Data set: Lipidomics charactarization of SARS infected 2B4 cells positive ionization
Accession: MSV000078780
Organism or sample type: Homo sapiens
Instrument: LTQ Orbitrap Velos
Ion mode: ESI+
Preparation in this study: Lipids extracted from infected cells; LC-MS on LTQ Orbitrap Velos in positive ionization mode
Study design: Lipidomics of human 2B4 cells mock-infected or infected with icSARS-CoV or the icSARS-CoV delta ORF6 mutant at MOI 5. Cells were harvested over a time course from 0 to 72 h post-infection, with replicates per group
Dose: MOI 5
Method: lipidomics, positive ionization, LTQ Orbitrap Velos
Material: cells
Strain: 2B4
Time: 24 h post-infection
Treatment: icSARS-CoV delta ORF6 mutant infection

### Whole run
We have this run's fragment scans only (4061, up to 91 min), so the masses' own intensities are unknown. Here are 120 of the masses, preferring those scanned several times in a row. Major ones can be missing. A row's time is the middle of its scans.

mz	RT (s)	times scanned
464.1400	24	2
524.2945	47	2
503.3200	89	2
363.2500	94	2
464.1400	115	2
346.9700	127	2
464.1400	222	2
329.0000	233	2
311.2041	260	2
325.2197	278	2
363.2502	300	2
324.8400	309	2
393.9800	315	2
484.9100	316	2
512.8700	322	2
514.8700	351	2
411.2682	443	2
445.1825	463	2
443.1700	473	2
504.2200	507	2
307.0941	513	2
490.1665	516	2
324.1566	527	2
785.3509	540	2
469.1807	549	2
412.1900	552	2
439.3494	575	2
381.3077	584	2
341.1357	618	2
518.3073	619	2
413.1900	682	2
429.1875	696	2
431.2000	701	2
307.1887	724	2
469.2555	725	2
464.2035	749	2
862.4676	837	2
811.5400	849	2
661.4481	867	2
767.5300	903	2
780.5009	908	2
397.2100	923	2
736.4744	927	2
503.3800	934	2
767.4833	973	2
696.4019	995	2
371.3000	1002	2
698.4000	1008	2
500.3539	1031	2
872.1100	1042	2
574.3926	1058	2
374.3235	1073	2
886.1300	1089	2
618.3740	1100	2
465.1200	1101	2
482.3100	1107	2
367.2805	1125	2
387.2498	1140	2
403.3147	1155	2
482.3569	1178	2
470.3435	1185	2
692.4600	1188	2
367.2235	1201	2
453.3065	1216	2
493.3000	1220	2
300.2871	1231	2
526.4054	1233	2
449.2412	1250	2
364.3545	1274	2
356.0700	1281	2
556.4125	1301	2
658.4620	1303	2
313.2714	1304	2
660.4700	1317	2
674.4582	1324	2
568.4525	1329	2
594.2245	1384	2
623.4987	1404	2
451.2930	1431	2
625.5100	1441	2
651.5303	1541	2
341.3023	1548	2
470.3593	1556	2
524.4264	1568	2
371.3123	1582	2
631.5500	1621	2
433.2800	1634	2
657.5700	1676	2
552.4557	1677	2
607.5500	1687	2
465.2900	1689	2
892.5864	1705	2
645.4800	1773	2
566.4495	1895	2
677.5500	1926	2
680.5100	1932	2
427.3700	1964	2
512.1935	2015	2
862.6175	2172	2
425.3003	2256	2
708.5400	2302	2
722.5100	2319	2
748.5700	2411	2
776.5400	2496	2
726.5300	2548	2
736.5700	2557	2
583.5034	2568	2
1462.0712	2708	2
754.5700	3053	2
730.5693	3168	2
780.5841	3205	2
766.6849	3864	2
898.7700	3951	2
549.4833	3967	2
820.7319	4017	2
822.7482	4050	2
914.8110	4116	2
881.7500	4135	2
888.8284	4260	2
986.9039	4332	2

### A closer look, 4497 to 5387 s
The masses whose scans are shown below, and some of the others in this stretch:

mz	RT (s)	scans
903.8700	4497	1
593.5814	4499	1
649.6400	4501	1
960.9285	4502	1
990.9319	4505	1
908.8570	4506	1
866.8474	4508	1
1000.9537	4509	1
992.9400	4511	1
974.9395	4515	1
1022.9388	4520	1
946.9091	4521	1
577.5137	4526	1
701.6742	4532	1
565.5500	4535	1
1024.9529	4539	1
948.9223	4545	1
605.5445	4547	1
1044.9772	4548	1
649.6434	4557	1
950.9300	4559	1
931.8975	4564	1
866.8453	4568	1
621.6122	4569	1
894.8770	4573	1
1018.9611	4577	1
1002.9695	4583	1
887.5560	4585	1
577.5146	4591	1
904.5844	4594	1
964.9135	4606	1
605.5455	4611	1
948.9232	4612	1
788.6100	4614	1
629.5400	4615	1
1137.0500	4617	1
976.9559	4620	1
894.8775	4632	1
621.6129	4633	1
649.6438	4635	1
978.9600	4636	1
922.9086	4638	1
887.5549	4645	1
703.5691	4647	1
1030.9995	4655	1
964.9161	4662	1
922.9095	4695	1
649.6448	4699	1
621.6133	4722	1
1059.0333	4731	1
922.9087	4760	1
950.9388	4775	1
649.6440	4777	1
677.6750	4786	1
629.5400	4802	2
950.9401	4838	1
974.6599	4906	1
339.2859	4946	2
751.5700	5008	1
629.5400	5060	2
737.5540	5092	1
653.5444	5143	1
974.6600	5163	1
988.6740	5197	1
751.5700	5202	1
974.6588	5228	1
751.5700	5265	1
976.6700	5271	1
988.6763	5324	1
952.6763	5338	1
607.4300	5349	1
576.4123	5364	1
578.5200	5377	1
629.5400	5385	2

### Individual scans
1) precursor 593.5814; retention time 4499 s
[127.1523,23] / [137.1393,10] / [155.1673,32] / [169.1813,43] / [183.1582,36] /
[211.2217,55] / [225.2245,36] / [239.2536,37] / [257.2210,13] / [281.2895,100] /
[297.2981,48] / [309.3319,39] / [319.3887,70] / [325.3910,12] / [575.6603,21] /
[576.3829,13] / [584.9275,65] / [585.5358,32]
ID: Ion formula probably C39H77O3+. A better scan would help confirm this. Much of the strong signal is not assigned to this ion.

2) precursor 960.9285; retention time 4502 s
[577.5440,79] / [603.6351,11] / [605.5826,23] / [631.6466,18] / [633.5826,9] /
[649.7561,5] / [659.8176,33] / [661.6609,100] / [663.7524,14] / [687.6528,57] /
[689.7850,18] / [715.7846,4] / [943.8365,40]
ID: Ion formula probably C62H122NO5+. A better scan would help confirm this.

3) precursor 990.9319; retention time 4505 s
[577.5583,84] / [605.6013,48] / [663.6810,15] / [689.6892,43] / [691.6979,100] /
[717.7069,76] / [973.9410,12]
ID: Ion formula C63H124NO6+; adduct and structure open. A better scan would help confirm this.

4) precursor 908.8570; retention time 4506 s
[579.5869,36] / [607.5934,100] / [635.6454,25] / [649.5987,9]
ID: Ion formula C57H114NO6+; adduct and structure open.

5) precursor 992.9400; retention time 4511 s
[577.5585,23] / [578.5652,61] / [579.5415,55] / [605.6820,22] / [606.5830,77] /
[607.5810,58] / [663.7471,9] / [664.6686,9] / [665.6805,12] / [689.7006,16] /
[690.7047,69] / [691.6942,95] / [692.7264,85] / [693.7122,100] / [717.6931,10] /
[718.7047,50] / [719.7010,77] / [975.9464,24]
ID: Ion formula probably C63H124NO6+. What was isolated is the M+2 isotope of that ion.

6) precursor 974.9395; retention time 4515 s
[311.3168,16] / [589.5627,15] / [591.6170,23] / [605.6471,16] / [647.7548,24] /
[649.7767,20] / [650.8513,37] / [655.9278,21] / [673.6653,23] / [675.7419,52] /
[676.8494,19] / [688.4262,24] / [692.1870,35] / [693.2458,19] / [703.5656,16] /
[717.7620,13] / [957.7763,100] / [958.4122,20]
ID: Ion formula probably C63H124NO5+.

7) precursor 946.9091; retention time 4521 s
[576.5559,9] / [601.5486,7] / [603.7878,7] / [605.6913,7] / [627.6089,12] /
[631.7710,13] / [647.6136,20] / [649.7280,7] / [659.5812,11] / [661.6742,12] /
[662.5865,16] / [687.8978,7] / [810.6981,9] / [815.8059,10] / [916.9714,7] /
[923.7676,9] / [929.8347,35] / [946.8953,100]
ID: Ion formula probably C61H120NO5+. A better scan would help confirm this.

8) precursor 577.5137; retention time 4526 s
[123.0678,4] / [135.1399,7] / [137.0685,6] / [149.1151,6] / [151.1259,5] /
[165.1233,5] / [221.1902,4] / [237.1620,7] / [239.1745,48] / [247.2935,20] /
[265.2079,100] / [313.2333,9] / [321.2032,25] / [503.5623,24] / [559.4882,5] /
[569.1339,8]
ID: Ion formula probably C37H69O4+. A better scan would help confirm this.

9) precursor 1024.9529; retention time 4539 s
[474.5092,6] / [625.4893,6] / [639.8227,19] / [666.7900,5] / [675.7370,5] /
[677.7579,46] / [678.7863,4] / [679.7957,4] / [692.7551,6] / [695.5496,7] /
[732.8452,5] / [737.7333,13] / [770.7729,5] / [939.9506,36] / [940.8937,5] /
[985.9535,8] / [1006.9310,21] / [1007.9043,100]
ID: Ion formula probably C67H126NO5+. A better scan would help confirm this.

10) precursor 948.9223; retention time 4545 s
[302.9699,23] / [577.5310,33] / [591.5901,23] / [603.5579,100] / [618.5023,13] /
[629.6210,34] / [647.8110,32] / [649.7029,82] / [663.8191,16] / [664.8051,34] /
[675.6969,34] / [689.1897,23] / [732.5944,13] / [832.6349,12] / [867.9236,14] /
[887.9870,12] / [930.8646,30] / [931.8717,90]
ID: Ion formula probably C61H122NO5+. A better scan would help confirm this.

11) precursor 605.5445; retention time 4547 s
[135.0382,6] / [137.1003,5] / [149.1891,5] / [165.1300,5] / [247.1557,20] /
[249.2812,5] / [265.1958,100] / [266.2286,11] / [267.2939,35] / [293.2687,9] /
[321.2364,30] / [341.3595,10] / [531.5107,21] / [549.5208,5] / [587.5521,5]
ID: Ion formula C39H73O4+; adduct and structure open. A better scan would help confirm this.

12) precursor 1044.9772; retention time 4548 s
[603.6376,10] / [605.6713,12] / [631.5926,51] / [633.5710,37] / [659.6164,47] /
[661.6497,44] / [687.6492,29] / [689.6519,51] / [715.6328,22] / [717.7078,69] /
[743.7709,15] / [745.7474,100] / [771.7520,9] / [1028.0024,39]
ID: Ion formula probably C67H130NO6+. A better scan would help confirm this.

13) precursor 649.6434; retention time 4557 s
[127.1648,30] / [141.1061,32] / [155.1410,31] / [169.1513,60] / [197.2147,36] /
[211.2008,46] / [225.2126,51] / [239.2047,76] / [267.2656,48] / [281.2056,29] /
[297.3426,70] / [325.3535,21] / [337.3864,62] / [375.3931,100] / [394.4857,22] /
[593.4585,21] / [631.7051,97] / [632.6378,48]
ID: Ion formula probably C43H85O3+. A better scan would help confirm this. Much of the strong signal is not assigned to this ion.

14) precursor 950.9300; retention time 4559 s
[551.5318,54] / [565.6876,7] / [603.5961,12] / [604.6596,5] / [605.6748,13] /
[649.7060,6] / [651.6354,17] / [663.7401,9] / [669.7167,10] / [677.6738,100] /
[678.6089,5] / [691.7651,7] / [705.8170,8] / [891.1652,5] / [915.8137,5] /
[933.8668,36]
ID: Ion formula probably C61H122NO5+. What was isolated is the M+2 isotope of that ion.

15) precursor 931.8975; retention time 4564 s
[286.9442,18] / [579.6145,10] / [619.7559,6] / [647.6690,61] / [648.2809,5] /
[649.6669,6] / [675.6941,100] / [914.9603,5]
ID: Ion formula probably C61H119O5+.
Assigned peaks: m/z 675.6941 C46H91O2+

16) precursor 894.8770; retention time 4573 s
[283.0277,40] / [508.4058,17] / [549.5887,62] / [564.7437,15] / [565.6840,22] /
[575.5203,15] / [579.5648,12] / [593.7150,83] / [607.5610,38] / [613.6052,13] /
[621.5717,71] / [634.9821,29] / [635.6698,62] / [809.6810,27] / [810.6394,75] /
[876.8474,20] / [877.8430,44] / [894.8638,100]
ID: Ion formula probably C57H116NO5+.

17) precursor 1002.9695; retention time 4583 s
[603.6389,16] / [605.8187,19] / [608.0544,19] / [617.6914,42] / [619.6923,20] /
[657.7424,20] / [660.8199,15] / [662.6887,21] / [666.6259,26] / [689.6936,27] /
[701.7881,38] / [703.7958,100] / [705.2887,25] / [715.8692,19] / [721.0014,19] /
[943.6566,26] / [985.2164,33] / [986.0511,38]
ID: Ion formula probably C65H128NO5+. A better scan would help confirm this.

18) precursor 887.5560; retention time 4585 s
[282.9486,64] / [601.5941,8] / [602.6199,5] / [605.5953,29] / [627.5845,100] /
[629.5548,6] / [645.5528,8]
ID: Ion formula C45H85NaO13P+; adduct and structure open. A better scan would help confirm this.

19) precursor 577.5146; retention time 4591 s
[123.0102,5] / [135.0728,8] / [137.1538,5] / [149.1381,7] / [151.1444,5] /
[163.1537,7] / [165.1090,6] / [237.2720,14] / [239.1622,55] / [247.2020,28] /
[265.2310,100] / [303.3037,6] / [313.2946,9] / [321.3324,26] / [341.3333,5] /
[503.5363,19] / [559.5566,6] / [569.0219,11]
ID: Ion formula probably C37H69O4+.

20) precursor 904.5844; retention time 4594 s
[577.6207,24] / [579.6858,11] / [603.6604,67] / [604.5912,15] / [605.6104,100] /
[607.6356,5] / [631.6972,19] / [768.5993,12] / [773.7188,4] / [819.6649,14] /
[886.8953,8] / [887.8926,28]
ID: Likely the lipid PI 38:4 (C47H83O13P, [M+NH4]+).

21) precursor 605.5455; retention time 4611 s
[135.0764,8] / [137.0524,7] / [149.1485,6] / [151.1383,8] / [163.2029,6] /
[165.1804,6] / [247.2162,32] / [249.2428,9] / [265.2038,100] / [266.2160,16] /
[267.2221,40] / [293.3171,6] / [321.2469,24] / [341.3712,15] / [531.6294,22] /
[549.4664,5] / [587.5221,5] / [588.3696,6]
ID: Ion formula probably C39H73O4+.

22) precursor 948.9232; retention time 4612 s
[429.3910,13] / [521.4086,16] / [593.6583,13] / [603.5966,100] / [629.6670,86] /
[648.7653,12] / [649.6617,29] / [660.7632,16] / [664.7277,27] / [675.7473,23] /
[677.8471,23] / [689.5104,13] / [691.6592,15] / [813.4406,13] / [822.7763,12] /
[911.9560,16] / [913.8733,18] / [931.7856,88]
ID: Ion formula probably C61H122NO5+. A better scan would help confirm this.

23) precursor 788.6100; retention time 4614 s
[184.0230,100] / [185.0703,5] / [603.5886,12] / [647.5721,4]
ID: Ion formula probably C44H87NO8P+. A better scan would help confirm this. Confidence 0.73.
Assigned peaks: m/z 184.0230 C7H6NO5+

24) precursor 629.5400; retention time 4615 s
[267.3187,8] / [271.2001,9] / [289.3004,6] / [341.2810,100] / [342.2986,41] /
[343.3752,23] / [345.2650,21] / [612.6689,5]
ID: Formula candidates: C36H73N2O6+, score 0.09.

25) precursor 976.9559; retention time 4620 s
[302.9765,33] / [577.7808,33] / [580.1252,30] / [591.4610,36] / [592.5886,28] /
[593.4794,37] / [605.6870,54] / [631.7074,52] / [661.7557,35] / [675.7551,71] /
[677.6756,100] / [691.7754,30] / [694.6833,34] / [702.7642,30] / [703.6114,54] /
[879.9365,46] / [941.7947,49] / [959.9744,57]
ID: Ion formula probably C63H126NO5+.

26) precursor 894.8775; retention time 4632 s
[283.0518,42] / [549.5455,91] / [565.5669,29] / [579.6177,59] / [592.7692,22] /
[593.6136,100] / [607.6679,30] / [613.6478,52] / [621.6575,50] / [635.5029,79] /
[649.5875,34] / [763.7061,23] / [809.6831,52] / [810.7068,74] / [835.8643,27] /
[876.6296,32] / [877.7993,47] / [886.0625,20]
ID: Ion formula probably C57H116NO5+.

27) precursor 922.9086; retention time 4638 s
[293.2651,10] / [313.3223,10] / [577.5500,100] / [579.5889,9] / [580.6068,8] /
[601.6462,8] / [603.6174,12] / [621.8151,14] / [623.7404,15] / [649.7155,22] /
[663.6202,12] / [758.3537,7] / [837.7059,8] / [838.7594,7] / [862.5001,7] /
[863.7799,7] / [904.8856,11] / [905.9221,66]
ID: Ion formula probably C59H120NO5+. A better scan would help confirm this.

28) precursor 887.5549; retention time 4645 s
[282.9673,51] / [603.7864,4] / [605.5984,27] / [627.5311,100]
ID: Ion C45H85NaO13P+, likely [M+Na]+ of C45H85O13P; structure open. Confidence 0.93. Class: Glycerophospholipids. A better scan would help confirm this.
Assigned peaks: m/z 627.5311 C41H71O4+ | m/z 605.5984 C44H77+

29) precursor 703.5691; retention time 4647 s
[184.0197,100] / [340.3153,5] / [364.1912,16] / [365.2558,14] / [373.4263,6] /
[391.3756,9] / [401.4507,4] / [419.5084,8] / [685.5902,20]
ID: Ion formula probably C39H80N2O6P+. A better scan would help confirm this.

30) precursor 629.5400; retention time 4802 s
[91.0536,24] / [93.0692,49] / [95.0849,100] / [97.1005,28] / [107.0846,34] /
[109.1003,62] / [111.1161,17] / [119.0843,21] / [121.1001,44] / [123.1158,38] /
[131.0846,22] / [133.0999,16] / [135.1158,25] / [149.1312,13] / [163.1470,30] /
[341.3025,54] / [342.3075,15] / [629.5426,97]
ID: Small ions: 163.1470 C12H19+, 149.1312 C11H17+, 135.1158 C10H15+, 133.0999 C10H13+, 131.0846 C10H11+, 123.1158 C9H15+, 121.1001 C9H13+, 119.0843 C9H11+, 111.1161 C8H15+, 109.1003 C8H13+, 107.0846 C8H11+, 97.1005 C7H13+, 95.0849 C7H11+, 93.0692 C7H9+, 91.0536 C7H7+. Possible markers: 91.0536 (benzyl or tropylium). Formula candidates: C36H73N2O6+, score 0.47.

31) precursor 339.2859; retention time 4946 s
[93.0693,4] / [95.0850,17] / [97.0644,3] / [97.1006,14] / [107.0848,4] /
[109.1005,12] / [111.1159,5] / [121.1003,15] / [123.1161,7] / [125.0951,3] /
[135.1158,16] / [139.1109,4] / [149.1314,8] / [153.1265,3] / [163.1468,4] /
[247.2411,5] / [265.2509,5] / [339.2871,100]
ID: Ion C21H39O3+, likely [M+H-H2O]+ of C21H40O4; structure open. Confidence 0.83.
Assigned peaks: m/z 339.2871 C21H39O3+ precursor | m/z 265.2509 C18H33O+ | m/z 247.2411 C18H31+ | m/z 163.1468 C12H19+ | m/z 153.1265 C10H17O+ | m/z 149.1314 C11H17+ | m/z 139.1109 C9H15O+ | m/z 135.1158 C10H15+ | m/z 125.0951 C8H13O+ | m/z 123.1161 C9H15+ | m/z 121.1003 C9H13+ | m/z 111.1159 C8H15+ | m/z 109.1005 C8H13+ | m/z 107.0848 C8H11+ | m/z 97.1006 C7H13+ | m/z 97.0644 C6H9O+ | m/z 95.0850 C7H11+ | m/z 93.0693 C7H9+

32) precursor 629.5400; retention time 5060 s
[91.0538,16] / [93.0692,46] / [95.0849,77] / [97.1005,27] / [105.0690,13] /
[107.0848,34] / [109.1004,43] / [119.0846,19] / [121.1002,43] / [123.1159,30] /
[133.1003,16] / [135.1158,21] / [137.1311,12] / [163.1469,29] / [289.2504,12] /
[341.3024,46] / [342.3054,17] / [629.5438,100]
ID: Small ions: 163.1469 C12H19+, 137.1311 C10H17+, 135.1158 C10H15+, 133.1003 C10H13+, 123.1159 C9H15+, 121.1002 C9H13+, 119.0846 C9H11+, 109.1004 C8H13+, 107.0848 C8H11+, 105.0690 C8H9+, 97.1005 C7H13+, 95.0849 C7H11+, 93.0692 C7H9+, 91.0538 C7H7+. Possible markers: 91.0538 (benzyl or tropylium). Formula candidates: C36H73N2O6+, score 0.48.

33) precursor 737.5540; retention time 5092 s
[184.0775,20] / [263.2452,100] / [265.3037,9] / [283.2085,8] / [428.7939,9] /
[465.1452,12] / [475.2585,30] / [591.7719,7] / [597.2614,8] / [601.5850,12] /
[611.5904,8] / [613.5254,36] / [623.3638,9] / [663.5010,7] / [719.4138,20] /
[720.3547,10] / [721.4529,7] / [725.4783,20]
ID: Ion formula probably C42H78N2O6P+. Much of the strong signal is not assigned to this ion.

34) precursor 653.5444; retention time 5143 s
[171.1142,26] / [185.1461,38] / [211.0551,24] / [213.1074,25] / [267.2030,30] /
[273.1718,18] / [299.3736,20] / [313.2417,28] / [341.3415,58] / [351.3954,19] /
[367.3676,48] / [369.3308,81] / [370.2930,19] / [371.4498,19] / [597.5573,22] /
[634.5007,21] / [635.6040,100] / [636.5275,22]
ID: Ion formula probably C43H73O4+. Much of the strong signal is not assigned to this ion.

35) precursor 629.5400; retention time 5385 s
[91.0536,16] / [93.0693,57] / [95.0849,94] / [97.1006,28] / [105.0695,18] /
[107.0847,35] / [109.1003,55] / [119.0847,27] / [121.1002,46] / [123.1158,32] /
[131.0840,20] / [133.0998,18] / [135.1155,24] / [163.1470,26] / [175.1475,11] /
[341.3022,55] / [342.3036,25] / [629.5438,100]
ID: Small ions: 163.1470 C12H19+, 135.1155 C10H15+, 133.0998 C10H13+, 131.0840 C10H11+, 123.1158 C9H15+, 121.1002 C9H13+, 119.0847 C9H11+, 109.1003 C8H13+, 107.0847 C8H11+, 105.0695 C8H9+, 97.1006 C7H13+, 95.0849 C7H11+, 93.0693 C7H9+, 91.0536 C7H7+. Possible markers: 91.0536 (benzyl or tropylium). Formula candidates: C36H73N2O6+, score 0.42.

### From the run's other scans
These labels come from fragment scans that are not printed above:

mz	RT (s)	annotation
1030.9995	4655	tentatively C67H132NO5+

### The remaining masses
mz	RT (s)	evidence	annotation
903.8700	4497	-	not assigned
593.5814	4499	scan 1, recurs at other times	tentatively C39H77O3+ (the spectrum may be mixed) (perhaps background, or a peak's tail)
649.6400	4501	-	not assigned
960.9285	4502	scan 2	tentatively C62H122NO5+
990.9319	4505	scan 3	probably C63H124NO6+
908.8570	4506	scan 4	probably C57H114NO6+
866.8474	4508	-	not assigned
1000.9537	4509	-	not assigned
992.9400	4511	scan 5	perhaps an isotope peak of C63H124NO6+
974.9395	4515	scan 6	tentatively C63H124NO5+
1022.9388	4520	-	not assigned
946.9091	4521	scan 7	tentatively C61H120NO5+
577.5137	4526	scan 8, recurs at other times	tentatively C37H69O4+ (perhaps background, or a peak's tail)
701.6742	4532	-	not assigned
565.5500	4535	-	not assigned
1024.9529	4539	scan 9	tentatively C67H126NO5+
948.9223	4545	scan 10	tentatively C61H122NO5+
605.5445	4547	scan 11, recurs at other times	probably C39H73O4+ (perhaps background, or a peak's tail)
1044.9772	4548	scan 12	tentatively C67H130NO6+
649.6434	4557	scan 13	tentatively C43H85O3+ (the spectrum may be mixed)
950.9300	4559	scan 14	perhaps an isotope peak of C61H122NO5+
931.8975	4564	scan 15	tentatively C61H119O5+
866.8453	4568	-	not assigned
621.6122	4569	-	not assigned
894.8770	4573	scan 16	tentatively C57H116NO5+
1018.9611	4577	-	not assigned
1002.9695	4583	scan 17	tentatively C65H128NO5+
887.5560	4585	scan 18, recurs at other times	probably C45H85NaO13P+ (perhaps background, or a peak's tail)
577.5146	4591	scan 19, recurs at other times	tentatively C37H69O4+ (perhaps background, or a peak's tail)
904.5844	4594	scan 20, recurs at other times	likely PI 38:4, C47H83O13P [M+NH4]+ (perhaps background, or a peak's tail)
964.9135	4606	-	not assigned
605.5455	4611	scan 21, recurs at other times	tentatively C39H73O4+ (perhaps background, or a peak's tail)
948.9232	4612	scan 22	tentatively C61H122NO5+
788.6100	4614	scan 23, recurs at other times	tentatively C44H87NO8P+ (perhaps background, or a peak's tail)
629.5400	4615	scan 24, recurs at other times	not assigned (perhaps background, or a peak's tail)
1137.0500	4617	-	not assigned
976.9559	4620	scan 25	tentatively C63H126NO5+
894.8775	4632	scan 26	tentatively C57H116NO5+
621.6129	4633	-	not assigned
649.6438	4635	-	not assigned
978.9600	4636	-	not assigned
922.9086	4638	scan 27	tentatively C59H120NO5+
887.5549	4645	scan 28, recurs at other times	probably C45H85O13P [M+Na]+ (perhaps background, or a peak's tail)
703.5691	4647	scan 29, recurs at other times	tentatively C39H80N2O6P+ (perhaps background, or a peak's tail)
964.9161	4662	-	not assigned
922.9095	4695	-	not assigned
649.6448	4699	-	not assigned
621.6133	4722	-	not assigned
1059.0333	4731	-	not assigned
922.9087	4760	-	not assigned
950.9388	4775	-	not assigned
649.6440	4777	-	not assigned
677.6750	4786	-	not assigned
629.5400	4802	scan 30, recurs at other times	not assigned (perhaps background, or a peak's tail)
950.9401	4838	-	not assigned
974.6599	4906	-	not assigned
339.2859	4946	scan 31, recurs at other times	probably C21H40O4 [M+H-H2O]+ (perhaps background, or a peak's tail)
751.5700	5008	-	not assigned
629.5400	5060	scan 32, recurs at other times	not assigned (perhaps background, or a peak's tail)
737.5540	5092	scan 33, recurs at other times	tentatively C42H78N2O6P+ (the spectrum may be mixed) (perhaps background, or a peak's tail)
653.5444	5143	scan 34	tentatively C43H73O4+ (the spectrum may be mixed)
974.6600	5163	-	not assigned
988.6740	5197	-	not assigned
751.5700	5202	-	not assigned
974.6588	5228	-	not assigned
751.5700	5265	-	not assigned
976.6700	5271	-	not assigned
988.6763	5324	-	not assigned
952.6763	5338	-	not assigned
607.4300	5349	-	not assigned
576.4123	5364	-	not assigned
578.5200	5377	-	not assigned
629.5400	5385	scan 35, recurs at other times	not assigned (perhaps background, or a peak's tail)